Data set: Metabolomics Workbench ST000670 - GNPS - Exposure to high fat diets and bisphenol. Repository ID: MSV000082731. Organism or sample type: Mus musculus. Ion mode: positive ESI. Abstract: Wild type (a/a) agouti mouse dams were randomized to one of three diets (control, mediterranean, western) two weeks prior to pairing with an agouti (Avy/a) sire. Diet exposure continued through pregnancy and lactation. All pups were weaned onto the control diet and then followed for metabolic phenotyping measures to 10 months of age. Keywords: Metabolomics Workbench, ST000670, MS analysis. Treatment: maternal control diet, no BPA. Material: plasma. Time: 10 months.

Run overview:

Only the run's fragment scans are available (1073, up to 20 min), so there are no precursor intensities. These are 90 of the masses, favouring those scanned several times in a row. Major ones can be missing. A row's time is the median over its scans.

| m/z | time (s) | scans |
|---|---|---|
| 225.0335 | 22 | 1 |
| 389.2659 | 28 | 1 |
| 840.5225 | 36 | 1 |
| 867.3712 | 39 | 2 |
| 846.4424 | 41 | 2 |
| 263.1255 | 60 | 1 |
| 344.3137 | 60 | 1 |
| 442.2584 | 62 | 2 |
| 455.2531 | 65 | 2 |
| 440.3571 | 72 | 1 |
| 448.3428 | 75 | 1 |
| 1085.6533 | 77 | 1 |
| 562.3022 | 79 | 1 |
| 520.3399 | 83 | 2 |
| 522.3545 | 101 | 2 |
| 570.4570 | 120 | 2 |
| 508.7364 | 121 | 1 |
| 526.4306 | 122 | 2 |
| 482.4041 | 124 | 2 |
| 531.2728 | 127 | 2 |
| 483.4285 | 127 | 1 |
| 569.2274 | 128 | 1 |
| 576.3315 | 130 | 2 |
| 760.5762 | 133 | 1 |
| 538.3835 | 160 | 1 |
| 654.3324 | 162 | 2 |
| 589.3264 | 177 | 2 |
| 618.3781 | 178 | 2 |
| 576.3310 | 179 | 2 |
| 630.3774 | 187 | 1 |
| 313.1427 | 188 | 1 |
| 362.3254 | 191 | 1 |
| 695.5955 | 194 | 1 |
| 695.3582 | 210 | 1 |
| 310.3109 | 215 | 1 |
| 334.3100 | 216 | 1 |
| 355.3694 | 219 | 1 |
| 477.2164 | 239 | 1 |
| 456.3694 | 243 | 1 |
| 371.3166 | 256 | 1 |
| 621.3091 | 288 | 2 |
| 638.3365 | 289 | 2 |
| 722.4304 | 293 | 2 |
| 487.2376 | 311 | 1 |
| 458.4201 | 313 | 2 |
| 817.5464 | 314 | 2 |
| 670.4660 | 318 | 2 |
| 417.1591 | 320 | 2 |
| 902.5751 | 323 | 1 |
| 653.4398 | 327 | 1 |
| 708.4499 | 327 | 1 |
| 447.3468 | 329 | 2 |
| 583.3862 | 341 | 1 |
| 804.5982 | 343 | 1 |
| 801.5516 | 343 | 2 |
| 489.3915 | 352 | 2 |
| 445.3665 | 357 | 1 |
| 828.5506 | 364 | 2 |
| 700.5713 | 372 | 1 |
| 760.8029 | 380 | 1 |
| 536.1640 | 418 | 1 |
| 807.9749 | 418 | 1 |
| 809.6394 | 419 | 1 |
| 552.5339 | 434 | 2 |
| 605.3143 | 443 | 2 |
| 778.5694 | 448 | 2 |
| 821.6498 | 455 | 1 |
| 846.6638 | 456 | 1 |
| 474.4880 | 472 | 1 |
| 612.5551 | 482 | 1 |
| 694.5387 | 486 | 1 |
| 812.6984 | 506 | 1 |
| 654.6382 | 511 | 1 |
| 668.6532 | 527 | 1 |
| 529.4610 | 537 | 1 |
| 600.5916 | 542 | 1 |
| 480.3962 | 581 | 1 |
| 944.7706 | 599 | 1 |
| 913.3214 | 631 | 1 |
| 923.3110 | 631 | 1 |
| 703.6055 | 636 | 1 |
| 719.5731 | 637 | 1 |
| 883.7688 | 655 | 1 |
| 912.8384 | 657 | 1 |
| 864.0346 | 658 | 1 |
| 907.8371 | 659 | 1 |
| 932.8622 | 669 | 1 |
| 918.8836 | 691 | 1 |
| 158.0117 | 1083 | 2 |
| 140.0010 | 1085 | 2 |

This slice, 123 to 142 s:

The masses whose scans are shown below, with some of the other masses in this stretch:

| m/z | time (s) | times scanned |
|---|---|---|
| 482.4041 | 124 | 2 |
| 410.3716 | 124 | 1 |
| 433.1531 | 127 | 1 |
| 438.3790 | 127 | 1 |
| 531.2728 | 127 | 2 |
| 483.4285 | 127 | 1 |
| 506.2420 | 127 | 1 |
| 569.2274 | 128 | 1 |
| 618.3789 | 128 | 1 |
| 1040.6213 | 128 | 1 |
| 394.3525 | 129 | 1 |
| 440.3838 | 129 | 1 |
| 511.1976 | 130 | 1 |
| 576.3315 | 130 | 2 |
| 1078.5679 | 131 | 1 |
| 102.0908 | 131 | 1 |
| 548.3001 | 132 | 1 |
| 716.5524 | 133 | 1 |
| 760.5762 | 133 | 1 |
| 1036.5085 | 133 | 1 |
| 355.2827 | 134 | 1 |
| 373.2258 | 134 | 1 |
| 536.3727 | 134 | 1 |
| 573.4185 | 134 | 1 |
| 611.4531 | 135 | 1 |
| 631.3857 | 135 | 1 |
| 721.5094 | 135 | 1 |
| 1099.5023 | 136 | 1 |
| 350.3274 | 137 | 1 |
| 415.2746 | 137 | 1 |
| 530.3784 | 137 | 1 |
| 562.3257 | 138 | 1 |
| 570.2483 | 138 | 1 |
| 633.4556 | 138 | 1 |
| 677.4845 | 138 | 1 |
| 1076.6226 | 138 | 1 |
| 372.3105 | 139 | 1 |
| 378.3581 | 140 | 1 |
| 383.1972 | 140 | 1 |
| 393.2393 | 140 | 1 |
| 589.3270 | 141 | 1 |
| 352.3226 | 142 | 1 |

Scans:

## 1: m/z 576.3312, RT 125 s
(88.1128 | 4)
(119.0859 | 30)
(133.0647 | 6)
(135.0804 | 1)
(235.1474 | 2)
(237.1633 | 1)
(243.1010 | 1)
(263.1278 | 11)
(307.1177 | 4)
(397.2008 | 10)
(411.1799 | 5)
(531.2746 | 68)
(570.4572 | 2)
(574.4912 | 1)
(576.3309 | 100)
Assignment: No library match. Ranked ion formulas (unconfirmed): C35H46NO6+ 0.19; C28H51NO9P+ 0.11. Mass differences fit C2H7N to 531.2746. Small ions: 119.0859 C9H11+, 88.1128 C5H14N+.

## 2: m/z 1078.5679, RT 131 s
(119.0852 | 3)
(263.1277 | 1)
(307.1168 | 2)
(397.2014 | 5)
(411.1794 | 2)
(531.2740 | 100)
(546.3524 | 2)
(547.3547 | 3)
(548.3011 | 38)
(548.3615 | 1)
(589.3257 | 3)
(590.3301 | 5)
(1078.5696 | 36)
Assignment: Tentative composition C66H80NO12+. This ion alone may not settle the call. Much of the strong signal is not assigned to this ion.

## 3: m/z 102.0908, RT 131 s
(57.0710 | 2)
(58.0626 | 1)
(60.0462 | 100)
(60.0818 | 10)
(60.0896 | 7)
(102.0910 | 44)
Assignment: Tentative composition C5H12NO+. Much of the strong signal is not assigned to this ion.

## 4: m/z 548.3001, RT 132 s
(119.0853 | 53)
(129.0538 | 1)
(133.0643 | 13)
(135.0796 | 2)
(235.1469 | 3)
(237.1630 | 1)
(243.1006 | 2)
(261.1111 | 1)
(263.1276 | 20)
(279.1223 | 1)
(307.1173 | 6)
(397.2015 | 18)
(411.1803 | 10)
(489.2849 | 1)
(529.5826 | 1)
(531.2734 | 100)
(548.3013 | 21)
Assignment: Likely formula C33H38O6 ([M+NH4]+, ion C33H42NO6+).
Annotated peaks: 548.3013 precursor; 531.2734 C33H39O6+ loss of NH3; 411.1803 C24H27O6+; 397.2015 C24H29O5+; 307.1173 C16H19O6+; 263.1276 C15H19O4+; 133.0643 C9H9O+; 119.0853 C9H11+

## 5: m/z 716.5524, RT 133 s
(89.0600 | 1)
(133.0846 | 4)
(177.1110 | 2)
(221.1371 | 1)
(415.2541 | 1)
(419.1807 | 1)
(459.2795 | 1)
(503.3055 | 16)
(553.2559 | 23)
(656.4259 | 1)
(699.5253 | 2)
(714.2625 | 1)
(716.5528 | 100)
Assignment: Likely formula C36H74O12 ([M+NH4]+, ion C36H78NO12+).

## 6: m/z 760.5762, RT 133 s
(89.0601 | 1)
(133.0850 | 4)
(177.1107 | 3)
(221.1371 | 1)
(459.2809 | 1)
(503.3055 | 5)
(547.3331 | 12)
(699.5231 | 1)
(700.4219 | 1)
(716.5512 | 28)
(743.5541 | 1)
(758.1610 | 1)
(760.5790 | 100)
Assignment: Tentative composition C38H82NO13+. The call may need more than this one scan.

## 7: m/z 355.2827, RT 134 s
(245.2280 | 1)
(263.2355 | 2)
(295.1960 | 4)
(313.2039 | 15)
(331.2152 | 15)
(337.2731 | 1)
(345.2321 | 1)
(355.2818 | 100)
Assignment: Composition C19H40NaO4+; not identified further. This ion alone may not settle the call.

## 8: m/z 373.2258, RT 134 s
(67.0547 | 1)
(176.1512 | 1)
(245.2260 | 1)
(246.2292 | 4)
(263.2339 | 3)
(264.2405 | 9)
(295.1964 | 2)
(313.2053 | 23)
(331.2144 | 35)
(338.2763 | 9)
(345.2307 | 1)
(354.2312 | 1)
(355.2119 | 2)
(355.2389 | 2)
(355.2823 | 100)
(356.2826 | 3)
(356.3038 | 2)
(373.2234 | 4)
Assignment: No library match. Formula: undetermined. Mass differences fit C2H2O to 331.2144, C2H4O2 to 313.2053.

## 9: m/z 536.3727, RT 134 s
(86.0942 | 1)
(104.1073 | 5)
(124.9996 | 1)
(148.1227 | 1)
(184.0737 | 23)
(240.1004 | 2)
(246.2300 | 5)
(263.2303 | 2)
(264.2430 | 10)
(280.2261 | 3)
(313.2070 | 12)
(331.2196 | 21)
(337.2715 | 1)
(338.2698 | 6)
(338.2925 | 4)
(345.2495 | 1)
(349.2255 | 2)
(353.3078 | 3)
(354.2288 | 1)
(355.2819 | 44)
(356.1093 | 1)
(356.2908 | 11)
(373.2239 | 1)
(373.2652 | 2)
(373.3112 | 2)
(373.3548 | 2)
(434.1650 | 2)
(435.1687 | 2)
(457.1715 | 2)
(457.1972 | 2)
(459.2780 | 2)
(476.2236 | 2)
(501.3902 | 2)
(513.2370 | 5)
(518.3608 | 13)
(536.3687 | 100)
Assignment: LPC 19:1, C27H54NO7P, [M+H]+; lysophosphatidylcholine by its class-specific fragments. Double-bond position and branching are not determined.
Annotated peaks: 536.3687 precursor; 518.3608 C27H53NO6P+ loss of H2O; 373.3112 C25H41O2+; 355.2819 C21H39O4+; 338.2698 C20H36NO3+; 280.2261 C17H30NO2+; 184.0737 C5H15NO4P+; 104.1073 C5H14NO+

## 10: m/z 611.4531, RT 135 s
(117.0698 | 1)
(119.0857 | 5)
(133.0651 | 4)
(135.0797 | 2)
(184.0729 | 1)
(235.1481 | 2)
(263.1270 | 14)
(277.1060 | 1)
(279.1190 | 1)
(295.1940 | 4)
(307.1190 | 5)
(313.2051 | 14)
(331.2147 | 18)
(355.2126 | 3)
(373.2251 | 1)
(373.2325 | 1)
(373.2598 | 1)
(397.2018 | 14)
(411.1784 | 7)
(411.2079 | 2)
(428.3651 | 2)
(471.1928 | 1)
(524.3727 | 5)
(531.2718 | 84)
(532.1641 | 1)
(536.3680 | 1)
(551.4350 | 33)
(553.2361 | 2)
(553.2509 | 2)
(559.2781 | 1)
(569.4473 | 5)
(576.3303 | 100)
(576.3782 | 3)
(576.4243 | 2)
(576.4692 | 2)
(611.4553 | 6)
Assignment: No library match. Formula: undetermined. Mass differences fit C2H4O2 to 551.4350. Small ions: 119.0857 C9H11+.

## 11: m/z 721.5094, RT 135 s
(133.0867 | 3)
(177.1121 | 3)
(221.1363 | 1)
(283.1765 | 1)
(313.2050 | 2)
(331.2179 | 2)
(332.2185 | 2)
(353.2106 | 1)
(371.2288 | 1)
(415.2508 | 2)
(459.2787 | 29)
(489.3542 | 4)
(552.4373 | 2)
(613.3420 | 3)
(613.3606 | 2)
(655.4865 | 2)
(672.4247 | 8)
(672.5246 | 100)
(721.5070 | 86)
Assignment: Appears at about the same time as scan 5, and the two masses fit one molecule, C36H74O12, as [M+NH4]+ there and [M+Na]+ here. So this ion is probably C36H74NaO12+.

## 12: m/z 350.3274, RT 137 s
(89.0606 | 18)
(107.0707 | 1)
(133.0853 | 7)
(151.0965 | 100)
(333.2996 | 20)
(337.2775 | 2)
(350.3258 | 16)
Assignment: [M+NH4]+ of C19H40O4; a weak lead is 2-[2-(2-tridecoxyethoxy)ethoxy]ethanol, CCCCCCCCCCCCCOCCOCCOCCO or something close to it.
Annotated peaks: 350.3258 precursor; 333.2996 C19H41O4+ loss of NH3; 151.0965 C6H15O4+

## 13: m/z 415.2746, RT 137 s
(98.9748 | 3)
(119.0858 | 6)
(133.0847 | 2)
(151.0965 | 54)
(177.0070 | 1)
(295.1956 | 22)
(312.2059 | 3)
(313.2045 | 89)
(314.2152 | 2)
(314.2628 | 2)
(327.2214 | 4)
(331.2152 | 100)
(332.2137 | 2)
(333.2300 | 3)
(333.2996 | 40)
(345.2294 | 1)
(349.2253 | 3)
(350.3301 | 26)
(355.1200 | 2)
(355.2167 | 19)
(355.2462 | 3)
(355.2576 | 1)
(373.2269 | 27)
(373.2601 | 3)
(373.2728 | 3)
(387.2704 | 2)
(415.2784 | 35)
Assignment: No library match. Formula: undetermined. Mass differences fit C3H6 to 373.2269. Small ions: 119.0858 C9H11+.

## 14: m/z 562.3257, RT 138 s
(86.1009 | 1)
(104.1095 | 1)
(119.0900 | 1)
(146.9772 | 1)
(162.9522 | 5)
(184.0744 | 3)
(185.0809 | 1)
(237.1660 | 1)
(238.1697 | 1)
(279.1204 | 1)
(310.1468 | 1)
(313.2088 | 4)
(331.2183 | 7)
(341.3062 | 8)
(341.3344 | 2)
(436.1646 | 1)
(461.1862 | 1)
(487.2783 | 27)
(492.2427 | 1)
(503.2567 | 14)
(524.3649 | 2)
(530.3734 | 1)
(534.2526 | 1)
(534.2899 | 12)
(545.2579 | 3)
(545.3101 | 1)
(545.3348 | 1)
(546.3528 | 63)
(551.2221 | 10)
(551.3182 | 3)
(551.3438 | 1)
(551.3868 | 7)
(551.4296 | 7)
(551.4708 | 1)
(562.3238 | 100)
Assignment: Tentative composition C26H54KNO7P+. The call may need more than this one scan.

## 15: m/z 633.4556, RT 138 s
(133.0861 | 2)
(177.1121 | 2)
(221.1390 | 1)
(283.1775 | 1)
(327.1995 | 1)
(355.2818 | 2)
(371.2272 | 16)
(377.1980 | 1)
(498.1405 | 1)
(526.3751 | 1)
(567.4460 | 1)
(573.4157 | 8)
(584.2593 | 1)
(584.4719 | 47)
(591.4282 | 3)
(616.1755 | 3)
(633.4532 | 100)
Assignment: Tentative composition C32H66NaO10+. This ion alone may not settle the call.

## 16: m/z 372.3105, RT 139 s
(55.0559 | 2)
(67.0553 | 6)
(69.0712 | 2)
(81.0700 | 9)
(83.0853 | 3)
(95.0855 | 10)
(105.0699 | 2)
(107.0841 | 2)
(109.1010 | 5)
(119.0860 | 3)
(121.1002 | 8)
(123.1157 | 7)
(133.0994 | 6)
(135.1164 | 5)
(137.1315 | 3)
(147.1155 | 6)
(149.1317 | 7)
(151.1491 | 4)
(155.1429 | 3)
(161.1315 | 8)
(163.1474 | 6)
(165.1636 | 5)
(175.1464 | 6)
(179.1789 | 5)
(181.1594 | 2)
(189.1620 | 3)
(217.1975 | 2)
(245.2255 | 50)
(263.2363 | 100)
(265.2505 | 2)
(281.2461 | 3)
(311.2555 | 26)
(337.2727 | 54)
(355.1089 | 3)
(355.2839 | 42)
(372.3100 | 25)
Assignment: Composition C21H42NO4+; not identified further. Class: Fatty Acyls.
Annotated peaks: 372.3100 precursor; 355.2839 C21H39O4+ loss of NH3; 337.2727 C21H37O3+ loss of H2O + NH3; 263.2363 C18H31O+; 245.2255 C18H29+; 179.1789 C13H23+; 165.1636 C12H21+; 163.1474 C12H19+; 161.1315 C12H17+; 149.1317 C11H17+; 135.1164 C10H15+; 123.1157 C9H15+; 121.1002 C9H13+; 109.1010 C8H13+; 95.0855 C7H11+; 81.0700 C6H9+; 67.0553 C5H7+

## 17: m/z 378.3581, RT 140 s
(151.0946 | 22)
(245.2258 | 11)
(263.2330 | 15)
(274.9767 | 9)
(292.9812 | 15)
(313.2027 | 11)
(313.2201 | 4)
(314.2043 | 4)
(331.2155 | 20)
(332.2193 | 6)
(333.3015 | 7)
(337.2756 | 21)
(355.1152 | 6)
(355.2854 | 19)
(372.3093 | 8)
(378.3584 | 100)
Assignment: Tentative composition C21H48NO4+. A better scan would help confirm this.

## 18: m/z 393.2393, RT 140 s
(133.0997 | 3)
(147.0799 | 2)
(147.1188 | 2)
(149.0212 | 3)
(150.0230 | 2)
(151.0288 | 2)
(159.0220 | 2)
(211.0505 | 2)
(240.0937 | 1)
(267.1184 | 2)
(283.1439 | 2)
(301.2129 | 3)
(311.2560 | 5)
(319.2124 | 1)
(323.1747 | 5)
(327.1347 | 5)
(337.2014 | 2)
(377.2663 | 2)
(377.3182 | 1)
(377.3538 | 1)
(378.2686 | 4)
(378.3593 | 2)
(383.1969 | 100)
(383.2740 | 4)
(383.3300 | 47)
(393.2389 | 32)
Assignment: Composition C21H38KO4+; not identified further. This ion alone may not settle the call. Much of the strong signal is not assigned to this ion.

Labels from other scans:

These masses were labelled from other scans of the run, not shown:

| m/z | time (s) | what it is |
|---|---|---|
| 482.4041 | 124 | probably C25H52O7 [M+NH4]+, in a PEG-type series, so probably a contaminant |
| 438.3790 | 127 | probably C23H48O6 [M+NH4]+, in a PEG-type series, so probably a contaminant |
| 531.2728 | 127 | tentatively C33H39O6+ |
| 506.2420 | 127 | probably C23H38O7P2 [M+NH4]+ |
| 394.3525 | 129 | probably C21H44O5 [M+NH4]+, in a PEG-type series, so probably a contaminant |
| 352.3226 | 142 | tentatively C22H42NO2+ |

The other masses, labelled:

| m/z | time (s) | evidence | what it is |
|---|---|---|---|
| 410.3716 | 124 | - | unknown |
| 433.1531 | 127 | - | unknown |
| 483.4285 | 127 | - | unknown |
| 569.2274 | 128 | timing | probably [M+K]+ of the molecule that gives 548.3001 (C33H38O6) |
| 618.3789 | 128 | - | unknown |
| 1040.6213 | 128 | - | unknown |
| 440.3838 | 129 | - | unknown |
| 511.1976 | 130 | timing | probably [M+Na]+ of the molecule that gives 506.2420 (C23H38O7P2) |
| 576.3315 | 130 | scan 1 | unknown |
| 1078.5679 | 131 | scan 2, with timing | probably [2M+NH4]+ of the molecule that gives 548.3001 (C33H38O6) |
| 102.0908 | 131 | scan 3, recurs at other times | tentatively C5H12NO+ (the spectrum may be mixed) (perhaps background, or a peak's tail) |
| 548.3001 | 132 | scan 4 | probably C33H38O6 [M+NH4]+ |
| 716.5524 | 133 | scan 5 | probably C36H74O12 [M+NH4]+ |
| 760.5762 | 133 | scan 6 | tentatively C38H82NO13+ |
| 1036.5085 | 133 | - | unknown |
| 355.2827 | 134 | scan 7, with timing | probably [M+Na]+ of the molecule that gives 350.3274 (tentatively 2-[2-(2-tridecoxyethoxy)ethoxy]ethanol or an isomer), usually a lab contaminant |
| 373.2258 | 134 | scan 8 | unknown |
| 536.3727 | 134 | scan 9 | LPC 19:1, C27H54NO7P [M+H]+ |
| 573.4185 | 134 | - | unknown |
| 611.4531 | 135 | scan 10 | unknown |
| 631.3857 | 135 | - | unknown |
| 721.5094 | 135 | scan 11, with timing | probably [M+Na]+ of the molecule that gives 716.5524 (C36H74O12) |
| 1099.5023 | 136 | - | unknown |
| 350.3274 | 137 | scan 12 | tentatively 2-[2-(2-tridecoxyethoxy)ethoxy]ethanol or an isomer, C19H40O4 [M+NH4]+, usually a lab contaminant |
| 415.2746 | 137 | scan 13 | unknown |
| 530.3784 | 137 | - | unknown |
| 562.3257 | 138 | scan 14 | tentatively C26H54KNO7P+ |
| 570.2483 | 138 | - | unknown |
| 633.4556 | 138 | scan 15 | tentatively C32H66NaO10+ |
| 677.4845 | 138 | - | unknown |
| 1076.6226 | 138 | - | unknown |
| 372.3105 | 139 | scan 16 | C21H42NO4+ |
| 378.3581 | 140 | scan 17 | tentatively C21H48NO4+ |
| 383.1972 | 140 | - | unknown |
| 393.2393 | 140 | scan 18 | probably C21H38KO4+ (the spectrum may be mixed) |
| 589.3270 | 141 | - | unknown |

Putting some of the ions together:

- At 127 s, 2 masses probably come from one molecule, C23H38O7P2: 506.2420 [M+NH4]+ and 511.1976 [M+Na]+.
- At 132 s, 3 masses probably come from one molecule, C33H38O6: 548.3001 [M+NH4]+, 569.2274 [M+K]+ and 1078.5679 [2M+NH4]+.
- At 133 s, 2 masses probably come from one molecule, C36H74O12: 716.5524 [M+NH4]+ and 721.5094 [M+Na]+.
- At 137 s, 2 masses probably come from one molecule, tentatively 2-[2-(2-tridecoxyethoxy)ethoxy]ethanol or an isomer (C19H40O4), usually a lab contaminant: 350.3274 [M+NH4]+ and 355.2827 [M+Na]+.